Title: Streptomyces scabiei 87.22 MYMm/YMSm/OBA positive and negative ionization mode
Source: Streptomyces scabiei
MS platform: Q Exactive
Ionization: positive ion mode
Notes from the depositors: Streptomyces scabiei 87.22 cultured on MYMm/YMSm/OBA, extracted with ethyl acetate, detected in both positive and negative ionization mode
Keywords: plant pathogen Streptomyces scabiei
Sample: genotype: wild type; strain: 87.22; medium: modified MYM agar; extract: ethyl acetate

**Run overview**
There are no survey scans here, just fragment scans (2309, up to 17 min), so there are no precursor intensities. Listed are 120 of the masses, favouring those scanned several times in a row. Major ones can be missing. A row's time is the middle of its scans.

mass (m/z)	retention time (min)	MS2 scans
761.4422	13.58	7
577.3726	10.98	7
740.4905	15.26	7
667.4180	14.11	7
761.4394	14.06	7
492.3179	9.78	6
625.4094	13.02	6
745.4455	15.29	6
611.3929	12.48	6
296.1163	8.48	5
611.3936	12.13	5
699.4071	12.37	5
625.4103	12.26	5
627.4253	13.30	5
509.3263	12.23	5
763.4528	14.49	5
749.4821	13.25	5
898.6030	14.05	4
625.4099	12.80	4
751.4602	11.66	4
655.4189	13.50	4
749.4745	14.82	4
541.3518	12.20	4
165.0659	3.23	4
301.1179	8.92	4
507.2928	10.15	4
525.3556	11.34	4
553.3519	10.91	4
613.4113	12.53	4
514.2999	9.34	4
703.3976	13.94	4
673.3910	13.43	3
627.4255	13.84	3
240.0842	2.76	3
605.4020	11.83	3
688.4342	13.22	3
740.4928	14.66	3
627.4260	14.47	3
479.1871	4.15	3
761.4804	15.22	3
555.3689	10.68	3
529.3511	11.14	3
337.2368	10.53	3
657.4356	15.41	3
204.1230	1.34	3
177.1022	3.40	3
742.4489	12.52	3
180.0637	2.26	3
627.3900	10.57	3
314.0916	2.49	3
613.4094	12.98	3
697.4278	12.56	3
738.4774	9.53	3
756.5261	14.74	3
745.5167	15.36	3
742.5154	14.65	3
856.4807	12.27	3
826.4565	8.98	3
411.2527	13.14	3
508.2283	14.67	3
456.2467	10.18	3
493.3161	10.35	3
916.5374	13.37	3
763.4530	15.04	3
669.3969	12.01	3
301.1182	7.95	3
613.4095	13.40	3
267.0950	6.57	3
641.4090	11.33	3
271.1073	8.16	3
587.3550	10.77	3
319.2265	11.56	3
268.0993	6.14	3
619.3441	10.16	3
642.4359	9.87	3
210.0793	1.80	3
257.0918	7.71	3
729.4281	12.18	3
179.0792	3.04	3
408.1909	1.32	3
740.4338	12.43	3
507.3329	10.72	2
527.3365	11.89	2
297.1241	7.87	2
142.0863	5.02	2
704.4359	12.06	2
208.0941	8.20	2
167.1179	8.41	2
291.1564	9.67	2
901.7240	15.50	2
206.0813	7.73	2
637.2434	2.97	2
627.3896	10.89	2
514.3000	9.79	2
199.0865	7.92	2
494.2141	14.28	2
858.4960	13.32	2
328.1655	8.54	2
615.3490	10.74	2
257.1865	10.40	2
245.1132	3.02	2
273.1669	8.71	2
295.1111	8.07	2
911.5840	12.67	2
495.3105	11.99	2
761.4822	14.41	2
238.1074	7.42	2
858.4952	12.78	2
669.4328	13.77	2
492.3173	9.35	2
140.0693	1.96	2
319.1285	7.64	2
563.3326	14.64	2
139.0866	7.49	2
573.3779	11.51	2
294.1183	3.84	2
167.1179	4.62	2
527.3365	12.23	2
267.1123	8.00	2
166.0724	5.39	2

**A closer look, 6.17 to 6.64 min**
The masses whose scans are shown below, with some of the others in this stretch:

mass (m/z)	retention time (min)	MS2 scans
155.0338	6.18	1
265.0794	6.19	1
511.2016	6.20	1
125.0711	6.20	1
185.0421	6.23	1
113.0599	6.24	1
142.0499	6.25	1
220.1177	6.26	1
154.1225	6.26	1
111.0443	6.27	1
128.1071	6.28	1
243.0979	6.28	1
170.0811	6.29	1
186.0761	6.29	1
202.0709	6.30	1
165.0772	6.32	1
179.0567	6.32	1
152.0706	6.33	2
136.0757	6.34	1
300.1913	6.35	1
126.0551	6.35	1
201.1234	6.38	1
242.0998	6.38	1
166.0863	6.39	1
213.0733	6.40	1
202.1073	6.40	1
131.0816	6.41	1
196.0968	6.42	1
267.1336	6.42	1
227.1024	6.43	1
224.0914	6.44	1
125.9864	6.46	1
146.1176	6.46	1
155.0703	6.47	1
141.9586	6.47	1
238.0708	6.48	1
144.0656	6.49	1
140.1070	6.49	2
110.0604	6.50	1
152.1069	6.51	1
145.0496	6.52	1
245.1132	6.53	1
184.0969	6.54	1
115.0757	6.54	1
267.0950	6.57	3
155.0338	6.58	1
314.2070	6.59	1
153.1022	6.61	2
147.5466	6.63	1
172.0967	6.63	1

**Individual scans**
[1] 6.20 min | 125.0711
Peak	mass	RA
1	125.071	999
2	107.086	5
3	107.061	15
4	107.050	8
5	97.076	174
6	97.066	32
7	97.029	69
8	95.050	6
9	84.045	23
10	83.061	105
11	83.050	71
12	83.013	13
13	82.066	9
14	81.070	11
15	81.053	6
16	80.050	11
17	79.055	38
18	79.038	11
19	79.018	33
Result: Ion formula C6H9N2O+; adduct and structure open. Confidence 0.98.
Annotated peaks:
125.071 = C6H9N2O+ precursor
107.061 = C6H7N2+ loss of H2O
97.076 = C5H9N2+ loss of CO
84.045 = C4H6NO+ loss of C2H3N
83.061 = C4H7N2+ loss of C2H2O
83.050 = C5H7O+ loss of CH2N2
82.066 = C5H8N+ loss of HNCO
80.050 = C5H6N+ loss of CH3NO
79.018 = C5H3O+ loss of CH6N2

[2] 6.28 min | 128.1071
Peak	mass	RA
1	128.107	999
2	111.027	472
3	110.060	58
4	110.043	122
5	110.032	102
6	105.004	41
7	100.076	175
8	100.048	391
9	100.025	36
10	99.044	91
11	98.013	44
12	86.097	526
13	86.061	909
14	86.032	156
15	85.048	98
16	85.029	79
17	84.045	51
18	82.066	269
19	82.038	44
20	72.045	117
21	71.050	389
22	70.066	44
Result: Likely formula C7H13NO ([M+H]+, ion C7H14NO+). Confidence 0.77.
Annotated peaks:
128.107 = C7H14NO+ precursor
100.076 = C5H10NO+ loss of C2H4
86.097 = C5H12N+ loss of C2H2O
86.061 = C4H8NO+ loss of C3H6
84.045 = C4H6NO+ loss of C3H8
82.066 = C5H8N+ loss of C2H6O
72.045 = C3H6NO+ loss of C4H8
71.050 = C4H7O+ loss of C3H7N
70.066 = C4H8N+ loss of C3H6O

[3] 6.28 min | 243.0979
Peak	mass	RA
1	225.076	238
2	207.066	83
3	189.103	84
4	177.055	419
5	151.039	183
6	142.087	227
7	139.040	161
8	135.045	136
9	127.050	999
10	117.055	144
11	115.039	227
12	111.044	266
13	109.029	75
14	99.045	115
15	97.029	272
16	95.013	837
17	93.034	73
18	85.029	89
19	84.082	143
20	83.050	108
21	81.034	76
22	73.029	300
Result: Ion formula probably C10H15N2O5+. Another ion of the same compound would help confirm this. Confidence 0.64.
Annotated peaks:
151.039 = C8H7O3+ loss of C2H8N2O2
142.087 = C7H12NO2+
139.040 = C7H7O3+
135.045 = C8H7O2+
127.050 = C5H7N2O2+
117.055 = C5H9O3+
115.039 = C5H7O3+
111.044 = C6H7O2+
109.029 = C6H5O2+
99.045 = C5H7O2+
97.029 = C5H5O2+
95.013 = C5H3O2+
93.034 = C6H5O+
85.029 = C4H5O2+
84.082 = C5H10N+
83.050 = C5H7O+
81.034 = C5H5O+
73.029 = C3H5O2+

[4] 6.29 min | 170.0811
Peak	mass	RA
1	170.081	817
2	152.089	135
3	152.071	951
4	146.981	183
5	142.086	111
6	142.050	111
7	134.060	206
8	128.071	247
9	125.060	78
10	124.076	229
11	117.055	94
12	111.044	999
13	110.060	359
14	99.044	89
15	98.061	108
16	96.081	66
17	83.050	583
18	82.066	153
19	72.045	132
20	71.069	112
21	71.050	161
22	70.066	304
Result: Likely formula C8H11NO3 ([M+H]+, ion C8H12NO3+). Confidence 0.84.
Annotated peaks:
170.081 = C8H12NO3+ precursor
152.071 = C8H10NO2+ loss of H2O
142.086 = C7H12NO2+ loss of CO
142.050 = C6H8NO3+ loss of C2H4
134.060 = C8H8NO+ loss of 2 H2O
128.071 = C6H10NO2+ loss of C2H2O
125.060 = C7H9O2+ loss of CH3NO
124.076 = C7H10NO+ loss of CH2O2
117.055 = C5H9O3+ loss of C3H3N
111.044 = C6H7O2+ loss of C2H5NO
110.060 = C6H8NO+ loss of C2H4O2
99.044 = C5H7O2+ loss of C3H5NO
98.061 = C5H8NO+ loss of C3H4O2
96.081 = C6H10N+ loss of C2H2O3
83.050 = C5H7O+ loss of C3H5NO2
82.066 = C5H8N+ loss of C3H4O3
72.045 = C3H6NO+ loss of C5H6O2
71.050 = C4H7O+ loss of C4H5NO2
70.066 = C4H8N+
Candidates for C8H11NO3 [M+H]+, with the chance of each:
CC(=O)NCc1ccc(CO)o1 (in silico) (10%)
none of these (90%)

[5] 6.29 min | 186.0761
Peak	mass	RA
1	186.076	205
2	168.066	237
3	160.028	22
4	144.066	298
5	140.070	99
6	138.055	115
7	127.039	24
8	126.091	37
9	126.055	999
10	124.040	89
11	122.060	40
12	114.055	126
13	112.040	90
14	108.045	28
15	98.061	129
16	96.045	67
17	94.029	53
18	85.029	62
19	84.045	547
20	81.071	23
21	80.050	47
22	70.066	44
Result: Ion formula C8H12NO4+; adduct and structure open. Confidence 1.00.
Annotated peaks:
186.076 = C8H12NO4+ precursor
168.066 = C8H10NO3+ loss of H2O
144.066 = C6H10NO3+ loss of C2H2O
140.070 = C7H10NO2+ loss of CH2O2
138.055 = C7H8NO2+ loss of CH4O2
126.055 = C6H8NO2+ loss of C2H4O2
124.040 = C6H6NO2+ loss of C2H6O2
114.055 = C5H8NO2+ loss of C3H4O2
112.040 = C5H6NO2+ loss of C3H6O2
98.061 = C5H8NO+ loss of C3H4O3
96.045 = C5H6NO+ loss of C3H6O3
94.029 = C5H4NO+ loss of C3H8O3
85.029 = C4H5O2+
84.045 = C4H6NO+
80.050 = C5H6N+
70.066 = C4H8N+

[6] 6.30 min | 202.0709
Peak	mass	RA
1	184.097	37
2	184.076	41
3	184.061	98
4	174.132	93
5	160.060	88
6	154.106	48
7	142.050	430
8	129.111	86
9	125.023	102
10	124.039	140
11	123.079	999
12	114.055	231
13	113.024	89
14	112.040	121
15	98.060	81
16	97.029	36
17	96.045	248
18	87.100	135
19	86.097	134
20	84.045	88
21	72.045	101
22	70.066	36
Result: Ion formula C8H12NO5+; adduct and structure open. Confidence 0.99.
Annotated peaks:
184.061 = C8H10NO4+ loss of H2O
160.060 = C6H10NO4+ loss of C2H2O
142.050 = C6H8NO3+ loss of C2H4O2
125.023 = C6H5O3+ loss of C2H7NO2
124.039 = C6H6NO2+ loss of C2H6O3
114.055 = C5H8NO2+ loss of C3H4O3
113.024 = C5H5O3+ loss of C3H7NO2
112.040 = C5H6NO2+ loss of C3H6O3
98.060 = C5H8NO+
96.045 = C5H6NO+
86.097 = C5H12N+
84.045 = C4H6NO+
72.045 = C3H6NO+
Candidates for C8H13NO6 [M+H-H2O]+, with the chance of each:
CC(=O)NC1C(=O)OC(CO)C(O)C1O (8%)
CC(=O)NC(C=O)C(O)C(=O)C(O)CO (in silico) (3%)
none of these (89%)

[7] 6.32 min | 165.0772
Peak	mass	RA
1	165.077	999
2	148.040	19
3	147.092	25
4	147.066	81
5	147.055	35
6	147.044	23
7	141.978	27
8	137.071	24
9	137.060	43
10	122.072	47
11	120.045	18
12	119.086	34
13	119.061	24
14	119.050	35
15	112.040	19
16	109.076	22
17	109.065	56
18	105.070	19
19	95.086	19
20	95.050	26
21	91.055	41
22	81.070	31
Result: Likely formula C7H8N4O ([M+H]+, ion C7H9N4O+).

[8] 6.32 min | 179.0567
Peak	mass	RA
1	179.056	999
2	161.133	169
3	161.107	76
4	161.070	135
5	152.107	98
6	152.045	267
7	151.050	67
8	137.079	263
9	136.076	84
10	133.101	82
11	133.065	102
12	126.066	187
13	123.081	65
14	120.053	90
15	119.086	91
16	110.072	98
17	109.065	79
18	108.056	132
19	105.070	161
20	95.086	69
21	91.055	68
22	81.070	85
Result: Precursor loses HCN to 152.045. Low-mass fragments fit 152.045 C6H6N3O2+, 151.050 C7H7N2O2+, 109.065 C7H9O+, 108.056 C5H6N3+, 105.070 C8H9+.

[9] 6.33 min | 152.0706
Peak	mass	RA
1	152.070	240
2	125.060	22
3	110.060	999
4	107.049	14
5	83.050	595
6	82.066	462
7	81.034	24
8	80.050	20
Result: Ion formula C8H10NO2+; adduct and structure open. Confidence 1.00.
Annotated peaks:
152.070 = C8H10NO2+ precursor
110.060 = C6H8NO+ loss of C2H2O
83.050 = C5H7O+ loss of C3H3NO
82.066 = C5H8N+ loss of C3H2O2

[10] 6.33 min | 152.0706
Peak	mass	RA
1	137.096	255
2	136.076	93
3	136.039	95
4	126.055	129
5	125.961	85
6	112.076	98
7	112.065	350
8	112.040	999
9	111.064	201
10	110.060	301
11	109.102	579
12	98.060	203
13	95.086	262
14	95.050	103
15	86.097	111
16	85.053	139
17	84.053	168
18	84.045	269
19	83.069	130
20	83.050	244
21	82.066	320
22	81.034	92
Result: Ion formula C8H10NO2+; adduct and structure open. Confidence 0.99.
Annotated peaks:
136.039 = C7H6NO2+ loss of CH4
126.055 = C6H8NO2+ loss of C2H2
112.040 = C5H6NO2+ loss of C3H4
110.060 = C6H8NO+ loss of C2H2O
98.060 = C5H8NO+ loss of C3H2O
95.050 = C6H7O+ loss of C2H3NO
84.045 = C4H6NO+ loss of C4H4O
83.050 = C5H7O+ loss of C3H3NO
82.066 = C5H8N+ loss of C3H2O2
81.034 = C5H5O+ loss of C3H5NO

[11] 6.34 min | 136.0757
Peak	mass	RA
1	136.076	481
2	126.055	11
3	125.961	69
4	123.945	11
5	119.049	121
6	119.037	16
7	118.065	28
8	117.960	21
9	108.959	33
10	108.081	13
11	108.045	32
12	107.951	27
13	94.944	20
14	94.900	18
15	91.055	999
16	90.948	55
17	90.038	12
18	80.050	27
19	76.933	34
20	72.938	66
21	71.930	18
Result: Ion formula C8H10NO+; adduct and structure open. Confidence 1.00.
Annotated peaks:
136.076 = C8H10NO+ precursor
119.049 = C8H7O+ loss of NH3
91.055 = C7H7+ loss of CH3NO

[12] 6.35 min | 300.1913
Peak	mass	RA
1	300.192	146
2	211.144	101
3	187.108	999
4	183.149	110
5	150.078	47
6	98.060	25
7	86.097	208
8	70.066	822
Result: Likely formula C14H25N3O4 ([M+H]+, ion C14H26N3O4+). Confidence 1.00. Likely class: Carboxylic acids and derivatives.
Annotated peaks:
300.192 = C14H26N3O4+ precursor
211.144 = C11H19N2O2+ loss of C3H7NO2
187.108 = C8H15N2O3+
183.149 = C10H19N2O+
86.097 = C5H12N+
70.066 = C4H8N+
Candidates for C14H25N3O4 [M+H]+, with the chance of each:
Ile-Pro-Ala, CCC(C)C(N)C(=O)N1CCCC1C(=O)NC(C)C(=O)O (16%)
Leu-Pro-Ala, CC(C)CC(N)C(=O)N1CCCC1C(=O)NC(C)C(=O)O (11%)
none of these (73%)

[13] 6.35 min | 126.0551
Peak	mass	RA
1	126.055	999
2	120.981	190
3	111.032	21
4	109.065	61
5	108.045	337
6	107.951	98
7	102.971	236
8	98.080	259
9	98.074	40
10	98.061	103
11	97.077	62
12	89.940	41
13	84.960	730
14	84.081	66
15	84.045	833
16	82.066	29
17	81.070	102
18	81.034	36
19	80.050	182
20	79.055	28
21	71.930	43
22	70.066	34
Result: Likely formula C6H7NO2 ([M+H]+, ion C6H8NO2+).

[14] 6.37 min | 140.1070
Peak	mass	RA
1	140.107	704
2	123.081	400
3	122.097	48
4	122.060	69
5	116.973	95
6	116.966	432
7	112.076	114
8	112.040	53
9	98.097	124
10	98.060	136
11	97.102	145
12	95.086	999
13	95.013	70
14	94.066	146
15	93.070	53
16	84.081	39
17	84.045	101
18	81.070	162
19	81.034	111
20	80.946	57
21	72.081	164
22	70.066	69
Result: Likely formula C8H13NO ([M+H]+, ion C8H14NO+). Confidence 0.86.
Annotated peaks:
140.107 = C8H14NO+ precursor
123.081 = C8H11O+ loss of NH3
122.097 = C8H12N+ loss of H2O
112.076 = C6H10NO+ loss of C2H4
98.097 = C6H12N+ loss of C2H2O
98.060 = C5H8NO+ loss of C3H6
97.102 = C7H13+ loss of HNCO
95.086 = C7H11+ loss of CH3NO
94.066 = C6H8N+ loss of C2H6O
93.070 = C7H9+ loss of CH5NO
84.045 = C4H6NO+ loss of C4H8
81.070 = C6H9+ loss of C2H5NO
81.034 = C5H5O+ loss of C3H9N
72.081 = C4H10N+ loss of C4H4O
70.066 = C4H8N+ loss of C4H6O

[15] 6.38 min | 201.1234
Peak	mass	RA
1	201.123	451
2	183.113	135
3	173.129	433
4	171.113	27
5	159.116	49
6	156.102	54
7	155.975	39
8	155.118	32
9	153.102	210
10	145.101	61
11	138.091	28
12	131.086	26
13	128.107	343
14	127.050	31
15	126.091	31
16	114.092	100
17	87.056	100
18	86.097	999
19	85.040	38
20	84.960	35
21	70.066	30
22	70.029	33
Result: Ion formula C9H17N2O3+; adduct and structure open. Confidence 1.00.
Annotated peaks:
201.123 = C9H17N2O3+ precursor
183.113 = C9H15N2O2+ loss of H2O
173.129 = C8H17N2O2+ loss of CO
156.102 = C8H14NO2+ loss of CH3NO
153.102 = C8H13N2O+ loss of CH4O2
128.107 = C7H14NO+ loss of C2H3NO2
114.092 = C6H12NO+ loss of C3H5NO2
87.056 = C3H7N2O+
86.097 = C5H12N+

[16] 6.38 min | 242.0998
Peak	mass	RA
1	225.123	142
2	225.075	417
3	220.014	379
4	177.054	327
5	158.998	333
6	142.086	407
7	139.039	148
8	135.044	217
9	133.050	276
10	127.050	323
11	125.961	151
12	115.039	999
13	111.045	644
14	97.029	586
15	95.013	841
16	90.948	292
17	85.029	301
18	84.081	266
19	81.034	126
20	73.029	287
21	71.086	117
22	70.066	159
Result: Likely pantothenic acid, CC(C)(CO)C(O)C(=O)NCCC(=O)O (C9H17NO5, [M+Na]+). A better scan would help confirm this. Confidence 0.74.
Annotated peaks:
142.086 = C7H12NO2+
139.039 = C7H7O3+
135.044 = C8H7O2+
133.050 = C5H9O4+
115.039 = C5H7O3+
111.045 = C6H7O2+
97.029 = C5H5O2+
95.013 = C5H3O2+
85.029 = C4H5O2+
84.081 = C5H10N+
81.034 = C5H5O+
73.029 = C3H5O2+
71.086 = C5H11+
70.066 = C4H8N+
Candidates for C9H17NO5 [M+Na]+, with the chance of each:
pantothenic acid, CC(C)(CO)C(O)C(=O)NCCC(=O)O (74%)
CC(C)(CO)C(O)C(=O)OCCC(N)=O (9%)
2-[(2,4-dihydroxy-3,3-dimethylbutanoyl)amino]propanoic acid, CC(NC(=O)C(O)C(C)(C)CO)C(=O)O (4%)
none of these (13%)

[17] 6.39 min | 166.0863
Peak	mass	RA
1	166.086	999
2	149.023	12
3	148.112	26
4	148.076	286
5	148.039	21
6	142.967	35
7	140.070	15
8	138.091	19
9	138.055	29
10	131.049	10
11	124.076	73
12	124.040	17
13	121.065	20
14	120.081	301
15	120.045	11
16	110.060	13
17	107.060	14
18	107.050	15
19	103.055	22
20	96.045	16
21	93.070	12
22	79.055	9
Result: Ion formula C9H12NO2+; adduct and structure open. Possibly formed in the source. Confidence 1.00.
Annotated peaks:
166.086 = C9H12NO2+ precursor
148.076 = C9H10NO+ loss of H2O
140.070 = C7H10NO2+ loss of C2H2
138.091 = C8H12NO+ loss of CO
138.055 = C7H8NO2+ loss of C2H4
124.076 = C7H10NO+ loss of C2H2O
124.040 = C6H6NO2+ loss of C3H6
121.065 = C8H9O+ loss of CH3NO
120.081 = C8H10N+ loss of CH2O2
110.060 = C6H8NO+ loss of C3H4O
107.050 = C7H7O+ loss of C2H5NO
103.055 = C8H7+ loss of CH5NO2
96.045 = C5H6NO+ loss of C4H6O
93.070 = C7H9+ loss of C2H3NO2

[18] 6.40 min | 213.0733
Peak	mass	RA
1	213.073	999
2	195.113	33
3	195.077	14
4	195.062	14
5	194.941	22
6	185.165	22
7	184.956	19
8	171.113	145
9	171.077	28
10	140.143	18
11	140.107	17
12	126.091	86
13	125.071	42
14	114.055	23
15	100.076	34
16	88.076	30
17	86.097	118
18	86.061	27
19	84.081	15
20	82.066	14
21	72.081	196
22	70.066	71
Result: Low-mass fragments fit 171.077 C7H11N2O3+, 82.066 C5H8N+.

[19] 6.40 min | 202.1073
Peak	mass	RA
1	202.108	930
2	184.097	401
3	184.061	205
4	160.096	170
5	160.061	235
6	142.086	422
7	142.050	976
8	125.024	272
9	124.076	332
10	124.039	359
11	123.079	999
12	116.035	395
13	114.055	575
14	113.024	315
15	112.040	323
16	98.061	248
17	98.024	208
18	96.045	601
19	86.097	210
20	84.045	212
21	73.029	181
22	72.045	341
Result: Ion formula C9H16NO4+; adduct and structure open. Confidence 1.00.
Annotated peaks:
202.108 = C9H16NO4+ precursor
184.097 = C9H14NO3+ loss of H2O
160.096 = C7H14NO3+ loss of C2H2O
160.061 = C6H10NO4+ loss of C3H6
142.086 = C7H12NO2+ loss of C2H4O2
142.050 = C6H8NO3+ loss of C3H8O
125.024 = C6H5O3+
124.076 = C7H10NO+ loss of C2H6O3
124.039 = C6H6NO2+
116.035 = C4H6NO3+ loss of C5H10O
114.055 = C5H8NO2+ loss of C4H8O2
113.024 = C5H5O3+ loss of C4H11NO
112.040 = C5H6NO2+ loss of C4H10O2
98.061 = C5H8NO+
98.024 = C4H4NO2+
96.045 = C5H6NO+
86.097 = C5H12N+
84.045 = C4H6NO+
73.029 = C3H5O2+
72.045 = C3H6NO+

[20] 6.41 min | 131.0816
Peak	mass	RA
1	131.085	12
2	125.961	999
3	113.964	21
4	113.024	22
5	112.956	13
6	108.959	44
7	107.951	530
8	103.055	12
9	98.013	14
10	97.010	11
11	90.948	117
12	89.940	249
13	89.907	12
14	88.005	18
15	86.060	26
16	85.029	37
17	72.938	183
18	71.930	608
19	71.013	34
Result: Likely formula C5H10N2O2 ([M+H]+, ion C5H11N2O2+). Some main peaks are unassigned, so the spectrum may be mixed.

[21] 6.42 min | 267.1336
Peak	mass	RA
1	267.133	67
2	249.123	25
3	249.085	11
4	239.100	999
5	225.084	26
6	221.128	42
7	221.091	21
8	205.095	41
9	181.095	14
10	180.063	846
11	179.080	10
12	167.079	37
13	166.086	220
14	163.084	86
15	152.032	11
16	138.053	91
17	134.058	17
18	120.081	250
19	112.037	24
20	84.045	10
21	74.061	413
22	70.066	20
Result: Ion formula C13H19N2O4+; adduct and structure open.

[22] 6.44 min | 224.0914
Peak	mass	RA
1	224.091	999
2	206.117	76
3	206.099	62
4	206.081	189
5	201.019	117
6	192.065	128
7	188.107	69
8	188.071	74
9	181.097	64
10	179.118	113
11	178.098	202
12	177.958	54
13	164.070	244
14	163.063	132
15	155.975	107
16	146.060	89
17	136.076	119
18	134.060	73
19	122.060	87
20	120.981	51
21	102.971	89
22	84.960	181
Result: Likely formula C11H13NO4 ([M+H]+, ion C11H14NO4+).

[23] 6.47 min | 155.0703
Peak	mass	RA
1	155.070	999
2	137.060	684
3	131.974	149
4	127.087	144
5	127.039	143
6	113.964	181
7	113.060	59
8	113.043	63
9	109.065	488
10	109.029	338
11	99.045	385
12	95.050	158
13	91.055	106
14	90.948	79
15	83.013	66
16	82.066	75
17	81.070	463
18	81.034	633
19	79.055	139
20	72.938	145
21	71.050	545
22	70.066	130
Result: Precursor loses H2O to 137.060, CH2O2 to 109.065, C2H6O to 109.029, C2H2O3 to 81.070. Low-mass fragments fit 137.060 C8H9O2+, 127.039 C6H7O3+, 113.060 C6H9O2+, 109.065 C7H9O+, 109.029 C6H5O2+, 99.045 C5H7O2+, 95.050 C6H7O+, 91.055 C7H7+, 81.070 C6H9+, 79.055 C6H7+. Commonly read as 91.055 (benzyl or tropylium), though other structures fit.

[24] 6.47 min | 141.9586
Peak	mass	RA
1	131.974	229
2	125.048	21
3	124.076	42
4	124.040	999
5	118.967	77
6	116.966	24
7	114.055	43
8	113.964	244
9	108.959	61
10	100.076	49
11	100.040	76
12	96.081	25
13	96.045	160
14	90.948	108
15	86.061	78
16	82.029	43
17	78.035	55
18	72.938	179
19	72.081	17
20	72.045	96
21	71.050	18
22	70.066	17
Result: Precursor loses CO to 113.964.

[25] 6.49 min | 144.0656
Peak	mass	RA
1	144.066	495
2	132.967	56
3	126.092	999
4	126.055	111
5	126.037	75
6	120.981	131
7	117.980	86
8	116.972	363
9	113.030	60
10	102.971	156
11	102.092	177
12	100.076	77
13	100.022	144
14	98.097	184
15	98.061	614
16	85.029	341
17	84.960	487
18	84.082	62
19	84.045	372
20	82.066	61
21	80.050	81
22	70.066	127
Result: Ion formula C6H10NO3+; adduct and structure open.

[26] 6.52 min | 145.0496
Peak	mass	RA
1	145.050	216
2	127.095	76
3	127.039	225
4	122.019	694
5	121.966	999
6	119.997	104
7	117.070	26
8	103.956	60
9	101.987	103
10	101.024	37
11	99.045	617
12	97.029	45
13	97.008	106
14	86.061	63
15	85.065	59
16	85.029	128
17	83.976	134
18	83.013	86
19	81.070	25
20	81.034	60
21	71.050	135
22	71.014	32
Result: Ion formula C6H9O4+; adduct and structure open. Some main peaks are unassigned, so the spectrum may be mixed.

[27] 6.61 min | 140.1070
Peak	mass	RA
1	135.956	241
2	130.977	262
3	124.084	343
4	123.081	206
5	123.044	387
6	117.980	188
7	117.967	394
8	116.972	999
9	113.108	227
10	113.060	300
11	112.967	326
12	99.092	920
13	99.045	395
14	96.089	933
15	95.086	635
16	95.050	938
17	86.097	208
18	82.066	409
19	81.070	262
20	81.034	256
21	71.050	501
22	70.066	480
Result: Likely formula C8H13NO ([M+H]+, ion C8H14NO+). Some main peaks are unassigned, so the spectrum may be mixed.

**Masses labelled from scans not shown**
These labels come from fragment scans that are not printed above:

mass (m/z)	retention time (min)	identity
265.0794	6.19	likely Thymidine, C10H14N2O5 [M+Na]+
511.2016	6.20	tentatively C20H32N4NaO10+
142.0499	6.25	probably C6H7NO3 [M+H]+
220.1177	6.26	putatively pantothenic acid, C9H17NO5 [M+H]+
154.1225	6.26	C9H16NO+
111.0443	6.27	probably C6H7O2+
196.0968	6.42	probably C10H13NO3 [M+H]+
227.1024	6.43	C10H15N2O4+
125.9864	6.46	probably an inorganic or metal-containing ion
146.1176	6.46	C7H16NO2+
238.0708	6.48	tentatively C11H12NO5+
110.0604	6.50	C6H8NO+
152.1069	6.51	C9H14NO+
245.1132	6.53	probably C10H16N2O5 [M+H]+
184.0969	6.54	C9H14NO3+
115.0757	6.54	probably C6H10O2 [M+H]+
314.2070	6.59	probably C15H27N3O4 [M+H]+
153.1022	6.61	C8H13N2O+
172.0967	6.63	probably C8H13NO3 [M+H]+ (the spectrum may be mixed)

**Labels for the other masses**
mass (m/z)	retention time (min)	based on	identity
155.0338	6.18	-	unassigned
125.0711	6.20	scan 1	C6H9N2O+
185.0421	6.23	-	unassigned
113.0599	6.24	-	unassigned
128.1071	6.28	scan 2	probably C7H13NO [M+H]+
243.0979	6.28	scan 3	tentatively C10H15N2O5+
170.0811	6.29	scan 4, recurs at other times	probably C8H11NO3 [M+H]+ (perhaps background, or a peak's tail)
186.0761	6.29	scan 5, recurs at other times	C8H12NO4+ (perhaps background, or a peak's tail)
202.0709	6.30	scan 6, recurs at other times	C8H12NO5+ (perhaps background, or a peak's tail)
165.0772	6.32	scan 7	probably C7H8N4O [M+H]+
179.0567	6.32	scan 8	unassigned
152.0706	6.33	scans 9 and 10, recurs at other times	C8H10NO2+ (perhaps background, or a peak's tail)
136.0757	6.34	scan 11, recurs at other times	C8H10NO+ (perhaps background, or a peak's tail)
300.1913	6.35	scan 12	probably C14H25N3O4 [M+H]+
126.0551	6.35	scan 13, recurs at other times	probably C6H7NO2 [M+H]+ (perhaps background, or a peak's tail)
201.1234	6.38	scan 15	C9H17N2O3+
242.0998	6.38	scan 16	likely pantothenic acid, C9H17NO5 [M+Na]+
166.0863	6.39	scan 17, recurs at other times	C9H12NO2+ (perhaps background, or a peak's tail)
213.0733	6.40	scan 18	unassigned
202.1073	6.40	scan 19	C9H16NO4+
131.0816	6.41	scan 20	probably C5H10N2O2 [M+H]+ (the spectrum may be mixed)
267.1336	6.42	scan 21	probably C13H19N2O4+
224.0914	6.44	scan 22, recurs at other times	probably C11H13NO4 [M+H]+ (perhaps background, or a peak's tail)
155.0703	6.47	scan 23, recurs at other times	unassigned (perhaps background, or a peak's tail)
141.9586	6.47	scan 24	unassigned
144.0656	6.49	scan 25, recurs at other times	probably C6H10NO3+ (perhaps background, or a peak's tail)
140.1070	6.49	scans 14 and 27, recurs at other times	probably C8H13NO [M+H]+ (perhaps background, or a peak's tail)
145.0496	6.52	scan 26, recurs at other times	probably C6H9O4+ (the spectrum may be mixed) (perhaps background, or a peak's tail)
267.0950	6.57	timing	probably [M+Na]+ of the molecule that gives 245.1132 (C10H16N2O5)
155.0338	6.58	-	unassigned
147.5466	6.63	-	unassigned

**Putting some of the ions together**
- At 6.53 min, 2 masses probably come from one molecule, C10H16N2O5: 245.1132 [M+H]+ and 267.0950 [M+Na]+.